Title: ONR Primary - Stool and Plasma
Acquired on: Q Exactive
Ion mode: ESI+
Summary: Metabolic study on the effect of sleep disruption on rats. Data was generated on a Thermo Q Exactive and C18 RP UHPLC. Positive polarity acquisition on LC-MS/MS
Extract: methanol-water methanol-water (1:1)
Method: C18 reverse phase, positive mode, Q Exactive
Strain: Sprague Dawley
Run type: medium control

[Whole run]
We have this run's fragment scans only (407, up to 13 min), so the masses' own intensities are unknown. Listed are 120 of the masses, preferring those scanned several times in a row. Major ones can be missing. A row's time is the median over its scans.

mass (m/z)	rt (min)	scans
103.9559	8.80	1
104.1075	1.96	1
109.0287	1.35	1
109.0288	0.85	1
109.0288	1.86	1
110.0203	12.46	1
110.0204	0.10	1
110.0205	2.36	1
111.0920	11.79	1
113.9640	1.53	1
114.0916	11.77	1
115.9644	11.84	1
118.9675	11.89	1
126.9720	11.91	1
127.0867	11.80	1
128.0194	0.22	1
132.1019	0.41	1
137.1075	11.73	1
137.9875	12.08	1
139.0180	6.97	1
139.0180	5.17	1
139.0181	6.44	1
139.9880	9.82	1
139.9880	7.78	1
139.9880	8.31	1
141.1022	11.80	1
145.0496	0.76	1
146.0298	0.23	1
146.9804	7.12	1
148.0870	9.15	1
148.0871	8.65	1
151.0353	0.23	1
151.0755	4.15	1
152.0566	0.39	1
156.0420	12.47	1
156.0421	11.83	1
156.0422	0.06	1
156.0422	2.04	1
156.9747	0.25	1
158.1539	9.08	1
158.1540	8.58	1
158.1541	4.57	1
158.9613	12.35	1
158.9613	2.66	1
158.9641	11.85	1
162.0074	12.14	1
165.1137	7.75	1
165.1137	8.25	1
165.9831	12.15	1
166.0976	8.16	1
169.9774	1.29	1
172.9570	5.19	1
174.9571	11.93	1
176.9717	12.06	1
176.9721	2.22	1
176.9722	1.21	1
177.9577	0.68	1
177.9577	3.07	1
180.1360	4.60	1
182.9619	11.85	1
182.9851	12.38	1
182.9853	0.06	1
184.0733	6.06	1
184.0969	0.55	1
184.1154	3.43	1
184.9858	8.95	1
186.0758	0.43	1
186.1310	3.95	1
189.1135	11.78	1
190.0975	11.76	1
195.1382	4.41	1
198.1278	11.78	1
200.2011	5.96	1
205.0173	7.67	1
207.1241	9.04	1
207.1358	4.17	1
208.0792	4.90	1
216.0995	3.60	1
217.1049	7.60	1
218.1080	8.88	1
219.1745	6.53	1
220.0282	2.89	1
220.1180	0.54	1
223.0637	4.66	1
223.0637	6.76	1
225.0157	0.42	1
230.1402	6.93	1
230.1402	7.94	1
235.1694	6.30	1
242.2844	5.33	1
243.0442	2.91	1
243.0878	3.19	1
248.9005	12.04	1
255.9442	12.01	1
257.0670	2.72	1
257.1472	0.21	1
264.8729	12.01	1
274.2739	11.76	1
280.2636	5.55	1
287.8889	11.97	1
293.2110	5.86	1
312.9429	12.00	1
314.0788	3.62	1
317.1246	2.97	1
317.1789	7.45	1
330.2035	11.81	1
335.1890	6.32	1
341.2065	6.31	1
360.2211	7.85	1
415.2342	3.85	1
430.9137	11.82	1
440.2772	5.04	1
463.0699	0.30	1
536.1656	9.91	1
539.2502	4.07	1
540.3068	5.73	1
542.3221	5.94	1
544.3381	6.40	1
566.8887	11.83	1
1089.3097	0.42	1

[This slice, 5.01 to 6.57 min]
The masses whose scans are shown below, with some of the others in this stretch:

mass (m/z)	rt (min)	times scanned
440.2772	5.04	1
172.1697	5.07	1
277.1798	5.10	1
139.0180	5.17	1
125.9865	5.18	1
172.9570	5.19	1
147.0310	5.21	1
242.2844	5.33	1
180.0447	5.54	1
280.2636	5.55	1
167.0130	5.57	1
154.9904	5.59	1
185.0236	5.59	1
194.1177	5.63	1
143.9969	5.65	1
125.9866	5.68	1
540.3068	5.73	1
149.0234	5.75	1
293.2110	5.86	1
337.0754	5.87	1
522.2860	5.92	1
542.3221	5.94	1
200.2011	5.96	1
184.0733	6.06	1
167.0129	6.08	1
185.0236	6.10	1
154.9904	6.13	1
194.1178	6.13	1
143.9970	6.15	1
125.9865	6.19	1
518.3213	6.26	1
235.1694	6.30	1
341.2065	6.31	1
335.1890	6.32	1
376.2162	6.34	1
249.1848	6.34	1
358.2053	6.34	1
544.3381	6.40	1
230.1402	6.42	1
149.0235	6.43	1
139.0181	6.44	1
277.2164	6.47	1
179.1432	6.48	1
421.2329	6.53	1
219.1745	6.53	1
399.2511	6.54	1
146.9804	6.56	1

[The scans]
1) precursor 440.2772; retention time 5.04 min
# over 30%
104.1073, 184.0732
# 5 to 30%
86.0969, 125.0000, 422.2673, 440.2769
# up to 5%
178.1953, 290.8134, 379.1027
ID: [M+H]+ of LPC 12:0, C20H42NO7P (rule-based lipid annotation). The spectrum gives chain length, not branching or attachment site.
Fragment ions: 440.2769 = precursor | 422.2673 = C20H41NO6P+ loss of H2O | 184.0732 = C5H15NO4P+ | 125.0000 = C2H6O4P+ | 104.1073 = C5H14NO+ | 86.0969 = C5H12N+

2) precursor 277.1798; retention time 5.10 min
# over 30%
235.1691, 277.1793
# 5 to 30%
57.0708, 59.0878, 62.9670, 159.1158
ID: Composition C17H25O3+; not identified further.
Possible structures for C17H24O3 [M+H]+ (probability): (2,6-ditert-butyl-4-formylphenyl) acetate, CC(=O)Oc1c(C(C)(C)C)cc(C=O)cc1C(C)(C)C 7% | C=C(C)Cc1c(O)cc(C(C)(C)C)c(OC(C)=O)c1C 4% | something else 89%
Fragment ions: 277.1793 = precursor | 235.1691 = C15H23O2+ loss of C2H2O | 57.0708 = C4H9+

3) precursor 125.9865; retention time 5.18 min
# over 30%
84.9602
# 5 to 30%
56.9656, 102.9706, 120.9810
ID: Likely calcium adduct ion: CaC3H4NO2+.

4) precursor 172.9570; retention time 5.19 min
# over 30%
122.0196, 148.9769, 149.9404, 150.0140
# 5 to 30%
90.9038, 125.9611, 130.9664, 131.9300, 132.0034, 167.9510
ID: Reads as inorganic or metal-containing ion.

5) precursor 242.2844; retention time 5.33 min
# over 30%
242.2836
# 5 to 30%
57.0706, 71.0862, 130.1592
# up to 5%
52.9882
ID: Composition C16H36N+; not identified further. Likely class: Organonitrogen compounds.
Fragment ions: 242.2836 = precursor | 130.1592 = C8H20N+ | 71.0862 = C5H11+ | 57.0706 = C4H9+

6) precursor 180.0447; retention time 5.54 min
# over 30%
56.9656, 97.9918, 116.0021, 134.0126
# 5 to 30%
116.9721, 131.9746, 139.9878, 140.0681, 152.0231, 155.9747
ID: Likely calcium adduct ion: CaC6H10N3O+.

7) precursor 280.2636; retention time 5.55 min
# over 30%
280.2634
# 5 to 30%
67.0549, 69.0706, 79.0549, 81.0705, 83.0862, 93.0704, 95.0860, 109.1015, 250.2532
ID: A weak lead: SPB 18:2;O2, C18H35NO2, [M+H-H2O]+.
Fragment ions: 280.2634 = precursor | 250.2532 = C17H32N+ loss of CH2O | 109.1015 = C8H13+ | 95.0860 = C7H11+ | 93.0704 = C7H9+ | 83.0862 = C6H11+ | 81.0705 = C6H9+ | 79.0549 = C6H7+ | 69.0706 = C5H9+ | 67.0549 = C5H7+

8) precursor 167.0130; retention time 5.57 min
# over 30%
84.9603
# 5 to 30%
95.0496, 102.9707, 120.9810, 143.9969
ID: Reads as inorganic or metal-containing ion.

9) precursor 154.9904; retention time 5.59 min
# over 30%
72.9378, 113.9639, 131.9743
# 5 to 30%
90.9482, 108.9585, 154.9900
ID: Reads as inorganic or metal-containing ion.

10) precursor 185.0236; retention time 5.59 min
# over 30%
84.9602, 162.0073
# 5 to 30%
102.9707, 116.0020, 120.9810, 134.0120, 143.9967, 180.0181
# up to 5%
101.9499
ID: Likely calcium adduct ion: CaC5H9N2O3+.

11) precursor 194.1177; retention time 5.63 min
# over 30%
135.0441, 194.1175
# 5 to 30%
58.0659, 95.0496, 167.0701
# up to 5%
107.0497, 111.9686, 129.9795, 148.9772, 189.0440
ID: C11H16NO2+; most likely C11H15NO2 as [M+H]+. No structure assigned. A better scan would help confirm this.
Fragment ions: 194.1175 = precursor | 135.0441 = C8H7O2+ loss of C3H9N | 107.0497 = C7H7O+ loss of C4H9NO | 95.0496 = C6H7O+ loss of C5H9NO | 58.0659 = C3H8N+

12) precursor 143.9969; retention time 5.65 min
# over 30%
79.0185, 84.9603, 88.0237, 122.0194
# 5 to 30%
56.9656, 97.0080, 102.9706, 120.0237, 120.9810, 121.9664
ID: Small ions: 79.0185 C5H3O+. No formula scored well. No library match.

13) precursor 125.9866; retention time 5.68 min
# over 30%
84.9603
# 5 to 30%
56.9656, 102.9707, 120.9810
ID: Likely calcium adduct ion: CaC3H4NO2+.

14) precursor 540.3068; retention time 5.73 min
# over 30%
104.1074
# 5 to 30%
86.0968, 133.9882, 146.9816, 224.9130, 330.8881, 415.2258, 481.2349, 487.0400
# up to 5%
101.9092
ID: C26H48NNaO7P+; most likely C26H48NO7P as [M+Na]+. No structure assigned. Likely class: Glycerophospholipids.
Fragment ions: 481.2349 = C23H39NaO7P+ loss of C3H9N | 415.2258 = C21H36O6P+ | 146.9816 = C2H5NaO4P+ | 104.1074 = C5H14NO+ | 86.0968 = C5H12N+

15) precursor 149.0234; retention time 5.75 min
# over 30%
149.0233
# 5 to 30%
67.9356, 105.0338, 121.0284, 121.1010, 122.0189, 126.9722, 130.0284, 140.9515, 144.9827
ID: Composition C8H5O3+; not identified further. A better scan would help confirm this.

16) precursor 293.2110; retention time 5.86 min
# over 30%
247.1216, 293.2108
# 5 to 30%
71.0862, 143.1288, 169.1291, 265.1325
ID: Composition C18H29O3+; not identified further. A better scan would help confirm this.

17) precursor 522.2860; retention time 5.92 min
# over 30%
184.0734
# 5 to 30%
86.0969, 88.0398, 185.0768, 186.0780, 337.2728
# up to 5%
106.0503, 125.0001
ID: Small ions: 88.0398 C3H6NO2+, 86.0969 C5H12N+. No formula scored well. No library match.

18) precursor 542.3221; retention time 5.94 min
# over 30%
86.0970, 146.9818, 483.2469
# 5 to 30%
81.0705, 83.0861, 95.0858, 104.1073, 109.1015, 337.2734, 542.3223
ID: Probably LPC 18:2, C26H50NO7P, as [M+Na]+.
Fragment ions: 542.3223 = precursor | 337.2734 = C21H37O3+ | 146.9818 = C2H5NaO4P+ | 109.1015 = C8H13+ | 104.1073 = C5H14NO+ | 95.0858 = C7H11+ | 86.0970 = C5H12N+ | 83.0861 = C6H11+ | 81.0705 = C6H9+

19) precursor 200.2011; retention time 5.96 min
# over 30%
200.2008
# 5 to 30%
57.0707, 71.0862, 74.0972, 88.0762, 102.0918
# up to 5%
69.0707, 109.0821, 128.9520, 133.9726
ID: C12H26NO+; most likely C12H25NO as [M+H]+. No structure assigned.
Possible structures for C12H25NO [M+H]+ (probability): Dodecanamide, CCCCCCCCCCCC(N)=O 27% | 4-octylmorpholine, CCCCCCCCN1CCOCC1 6% | something else 67%
Fragment ions: 200.2008 = precursor | 102.0918 = C5H12NO+ loss of C7H14 | 88.0762 = C4H10NO+ | 74.0972 = C4H12N+ | 71.0862 = C5H11+ | 69.0707 = C5H9+ | 57.0707 = C4H9+

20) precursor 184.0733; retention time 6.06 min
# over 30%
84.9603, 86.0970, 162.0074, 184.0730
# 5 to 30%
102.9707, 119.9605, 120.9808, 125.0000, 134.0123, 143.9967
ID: Composition C5H15NO4P+; not identified further. A better scan would help confirm this. Much of the strong signal is not assigned to this ion.

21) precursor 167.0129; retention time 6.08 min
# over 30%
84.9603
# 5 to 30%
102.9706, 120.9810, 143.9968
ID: Reads as inorganic or metal-containing ion.

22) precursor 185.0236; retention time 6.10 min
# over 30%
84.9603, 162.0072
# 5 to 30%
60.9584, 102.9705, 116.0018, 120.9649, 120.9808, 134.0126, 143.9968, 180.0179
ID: Likely calcium adduct ion: CaC5H9N2O3+.

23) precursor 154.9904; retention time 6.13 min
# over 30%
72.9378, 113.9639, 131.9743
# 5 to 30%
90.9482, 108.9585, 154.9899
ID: Reads as inorganic or metal-containing ion.

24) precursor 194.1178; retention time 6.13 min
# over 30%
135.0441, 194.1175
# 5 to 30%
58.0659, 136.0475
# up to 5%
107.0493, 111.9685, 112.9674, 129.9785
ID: Tentatively (4-carboxyphenyl)methyl-trimethylazanium, C[N+](C)(C)Cc1ccc(C(=O)O)cc1 (C11H16NO2, [M]+).
Possible structures for C11H16NO2 [M]+ (probability): (4-carboxyphenyl)methyl-trimethylazanium, C[N+](C)(C)Cc1ccc(C(=O)O)cc1 57% | (3-carboxyphenyl)methyl-trimethylazanium, C[N+](C)(C)Cc1cccc(C(=O)O)c1 6% | something else 37%
Fragment ions: 194.1175 = precursor | 135.0441 = C8H7O2+ loss of C3H9N | 107.0493 = C7H7O+ loss of C4H9NO | 58.0659 = C3H8N+

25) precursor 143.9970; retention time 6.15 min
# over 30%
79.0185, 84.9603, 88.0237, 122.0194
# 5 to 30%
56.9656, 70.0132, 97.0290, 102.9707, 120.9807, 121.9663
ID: Small ions: 97.0290 C5H5O2+, 79.0185 C5H3O+. No formula scored well. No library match.

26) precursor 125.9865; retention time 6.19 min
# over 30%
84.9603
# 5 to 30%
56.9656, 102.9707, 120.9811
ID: Likely calcium adduct ion: CaC3H4NO2+.

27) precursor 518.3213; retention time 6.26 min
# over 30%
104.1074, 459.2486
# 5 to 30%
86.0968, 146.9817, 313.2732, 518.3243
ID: Lipid LPC 16:0 (C24H50NO7P, [M+Na]+), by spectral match. Branching and the place of the chain on the backbone are not determined. Class: lysophosphatidylcholine.
Fragment ions: 518.3243 = precursor | 459.2486 = C21H41NaO7P+ loss of C3H9N | 146.9817 = C2H5NaO4P+ | 104.1074 = C5H14NO+ | 86.0968 = C5H12N+

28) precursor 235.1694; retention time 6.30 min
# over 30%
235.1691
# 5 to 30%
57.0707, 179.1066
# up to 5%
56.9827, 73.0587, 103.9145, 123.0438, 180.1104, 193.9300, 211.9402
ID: Likely 3,5-Ditert-butyl-4-hydroxybenzaldehyde, CC(C)(C)c1cc(C=O)cc(C(C)(C)C)c1O (C15H22O2, [M+H]+).
Possible structures for C15H22O2 [M+H]+ (probability): 3,5-Ditert-butyl-4-hydroxybenzaldehyde, CC(C)(C)c1cc(C=O)cc(C(C)(C)C)c1O 87% | 3,5-Di-tert-butylsalicylaldehyde, CC(C)(C)c1cc(C=O)c(O)c(C(C)(C)C)c1 6% | something else 7%
Fragment ions: 235.1691 = precursor | 179.1066 = C11H15O2+ (piece *c1cc(C=O)cc(C(C)(C)C)c1O) | 123.0438 = C7H7O2+ | 57.0707 = C4H9+ (piece *C(C)(C)C)

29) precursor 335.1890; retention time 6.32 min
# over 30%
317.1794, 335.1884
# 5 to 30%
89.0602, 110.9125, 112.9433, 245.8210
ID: Mass differences fit H2O to 317.1794. Small ions: 89.0602 C4H9O2+. Possible markers: 89.0602 (polyethylene glycol unit). Candidate ion formulas, none certain: C16H31O5S+ 0.09. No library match.

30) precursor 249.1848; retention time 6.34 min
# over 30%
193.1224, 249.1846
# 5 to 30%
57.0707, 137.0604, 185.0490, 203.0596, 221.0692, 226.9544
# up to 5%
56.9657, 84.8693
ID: Likely 3',5'-Bis(tert-butyl)-4'-hydroxyacetophenone, CC(=O)c1cc(C(C)(C)C)c(O)c(C(C)(C)C)c1 (C16H24O2, [M+H]+).
Possible structures for C16H24O2 [M+H]+ (probability): 3',5'-Bis(tert-butyl)-4'-hydroxyacetophenone, CC(=O)c1cc(C(C)(C)C)c(O)c(C(C)(C)C)c1 78% | something else 22%
Fragment ions: 249.1846 = precursor | 193.1224 = C12H17O2+ (piece *c1cc(C(C)=O)cc(C(C)(C)C)c1O) | 137.0604 = C8H9O2+ | 57.0707 = C4H9+ (piece *C(C)(C)C)

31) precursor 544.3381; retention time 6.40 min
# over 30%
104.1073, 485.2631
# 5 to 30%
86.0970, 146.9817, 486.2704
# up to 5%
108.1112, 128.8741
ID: C26H52NNaO7P+; most likely C26H52NO7P as [M+Na]+. No structure assigned. Likely class: Glycerophospholipids.
Fragment ions: 146.9817 = C2H5NaO4P+ | 104.1073 = C5H14NO+ | 86.0970 = C5H12N+

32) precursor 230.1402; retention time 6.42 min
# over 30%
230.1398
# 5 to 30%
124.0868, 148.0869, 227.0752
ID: Ion formula probably C12H16N5+.
Fragment ions: 230.1398 = precursor | 148.0869 = C8H10N3+ loss of C4H6N2 | 124.0868 = C6H10N3+

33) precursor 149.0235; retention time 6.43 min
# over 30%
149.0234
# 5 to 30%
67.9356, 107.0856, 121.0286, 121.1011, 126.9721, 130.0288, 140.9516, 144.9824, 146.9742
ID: Ion formula probably C8H5O3+. A better scan would help confirm this.

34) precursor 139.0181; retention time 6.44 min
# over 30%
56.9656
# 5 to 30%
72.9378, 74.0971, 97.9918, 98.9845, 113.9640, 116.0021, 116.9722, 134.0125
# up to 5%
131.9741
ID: Reads as inorganic or metal-containing ion.

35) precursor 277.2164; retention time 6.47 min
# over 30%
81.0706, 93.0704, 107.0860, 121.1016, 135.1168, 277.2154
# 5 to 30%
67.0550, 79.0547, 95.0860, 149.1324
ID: Composition C18H29O2+; not identified further. Likely class: Fatty Acyls.
Fragment ions: 277.2154 = precursor | 149.1324 = C11H17+ | 135.1168 = C10H15+ | 121.1016 = C9H13+ | 107.0860 = C8H11+ | 95.0860 = C7H11+ | 93.0704 = C7H9+ | 81.0706 = C6H9+ | 79.0547 = C6H7+ | 67.0550 = C5H7+

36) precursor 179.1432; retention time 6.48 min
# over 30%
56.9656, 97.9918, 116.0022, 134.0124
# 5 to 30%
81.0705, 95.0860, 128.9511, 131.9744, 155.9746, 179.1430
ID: Composition C12H19O+; not identified further. A better scan would help confirm this. Much of the strong signal is not assigned to this ion.

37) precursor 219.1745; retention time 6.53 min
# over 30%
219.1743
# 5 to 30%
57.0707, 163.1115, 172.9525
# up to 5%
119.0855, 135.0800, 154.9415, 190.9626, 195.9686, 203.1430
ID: C15H23O+; most likely C15H22O as [M+H]+. No structure assigned.
Possible structures for C15H22O [M+H]+ (probability): 3,5-Di-tert-butylbenzaldehyde, CC(C)(C)c1cc(C=O)cc(C(C)(C)C)c1 40% | something else 60%
Fragment ions: 219.1743 = precursor | 203.1430 = C14H19O+ loss of CH4 | 163.1115 = C11H15O+ loss of C4H8 | 135.0800 = C9H11O+ loss of C6H12 | 119.0855 = C9H11+ | 57.0707 = C4H9+

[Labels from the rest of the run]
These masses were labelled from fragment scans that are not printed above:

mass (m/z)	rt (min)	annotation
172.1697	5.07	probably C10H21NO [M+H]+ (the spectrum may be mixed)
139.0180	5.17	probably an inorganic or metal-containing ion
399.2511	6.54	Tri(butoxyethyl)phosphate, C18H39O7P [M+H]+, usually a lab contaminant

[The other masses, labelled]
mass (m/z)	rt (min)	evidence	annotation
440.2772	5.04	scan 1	LPC 12:0, C20H42NO7P [M+H]+
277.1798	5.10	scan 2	C17H25O3+
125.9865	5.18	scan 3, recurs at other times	probably a calcium adduct ion (perhaps background, or a peak's tail)
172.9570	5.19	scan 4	probably an inorganic or metal-containing ion
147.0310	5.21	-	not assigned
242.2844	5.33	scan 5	C16H36N+
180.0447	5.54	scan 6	probably a calcium adduct ion
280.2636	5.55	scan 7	tentatively SPB 18:2;O2, C18H35NO2 [M+H-H2O]+
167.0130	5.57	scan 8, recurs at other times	probably an inorganic or metal-containing ion (perhaps background, or a peak's tail)
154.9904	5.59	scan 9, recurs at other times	probably an inorganic or metal-containing ion (perhaps background, or a peak's tail)
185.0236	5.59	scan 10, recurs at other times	probably a calcium adduct ion (perhaps background, or a peak's tail)
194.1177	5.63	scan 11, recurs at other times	probably C11H15NO2 [M+H]+ (perhaps background, or a peak's tail)
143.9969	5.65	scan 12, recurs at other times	not assigned (perhaps background, or a peak's tail)
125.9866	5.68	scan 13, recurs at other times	probably a calcium adduct ion (perhaps background, or a peak's tail)
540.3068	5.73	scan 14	probably C26H48NO7P [M+Na]+
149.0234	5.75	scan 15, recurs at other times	probably C8H5O3+ (perhaps background, or a peak's tail)
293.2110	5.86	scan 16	probably C18H29O3+
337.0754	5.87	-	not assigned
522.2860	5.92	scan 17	not assigned
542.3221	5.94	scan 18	likely LPC 18:2, C26H50NO7P [M+Na]+
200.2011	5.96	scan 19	probably C12H25NO [M+H]+
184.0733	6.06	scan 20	probably C5H15NO4P+ (the spectrum may be mixed)
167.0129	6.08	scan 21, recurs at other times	probably an inorganic or metal-containing ion (perhaps background, or a peak's tail)
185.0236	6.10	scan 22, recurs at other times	probably a calcium adduct ion (perhaps background, or a peak's tail)
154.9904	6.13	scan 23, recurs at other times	probably an inorganic or metal-containing ion (perhaps background, or a peak's tail)
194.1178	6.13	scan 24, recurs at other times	tentatively (4-carboxyphenyl)methyl-trimethylazanium, C11H16NO2 [M]+, usually a lab contaminant (perhaps background, or a peak's tail)
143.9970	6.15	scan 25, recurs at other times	not assigned (perhaps background, or a peak's tail)
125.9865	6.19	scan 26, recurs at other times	probably a calcium adduct ion (perhaps background, or a peak's tail)
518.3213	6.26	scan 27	putatively LPC 16:0, C24H50NO7P [M+Na]+
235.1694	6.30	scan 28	likely 3,5-Ditert-butyl-4-hydroxybenzaldehyde, C15H22O2 [M+H]+, usually a lab contaminant
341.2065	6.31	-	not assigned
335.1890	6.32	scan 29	not assigned
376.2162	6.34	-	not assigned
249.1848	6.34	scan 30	likely 3',5'-Bis(tert-butyl)-4'-hydroxyacetophenone, C16H24O2 [M+H]+, usually a lab contaminant
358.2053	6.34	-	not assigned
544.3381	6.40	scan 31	probably C26H52NO7P [M+Na]+
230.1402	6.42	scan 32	tentatively C12H16N5+
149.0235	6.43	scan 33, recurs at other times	tentatively C8H5O3+ (perhaps background, or a peak's tail)
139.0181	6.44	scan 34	probably an inorganic or metal-containing ion
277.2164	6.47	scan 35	C18H29O2+
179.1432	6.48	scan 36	probably C12H19O+ (the spectrum may be mixed)
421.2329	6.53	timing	probably [M+Na]+ of the molecule that gives 399.2511 (Tri(butoxyethyl)phosphate), usually a lab contaminant
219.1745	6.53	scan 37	probably C15H22O [M+H]+
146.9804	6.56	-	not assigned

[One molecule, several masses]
- At 6.54 min, 2 masses probably come from one molecule, Tri(butoxyethyl)phosphate (C18H39O7P), usually a lab contaminant: 399.2511 [M+H]+ and 421.2329 [M+Na]+.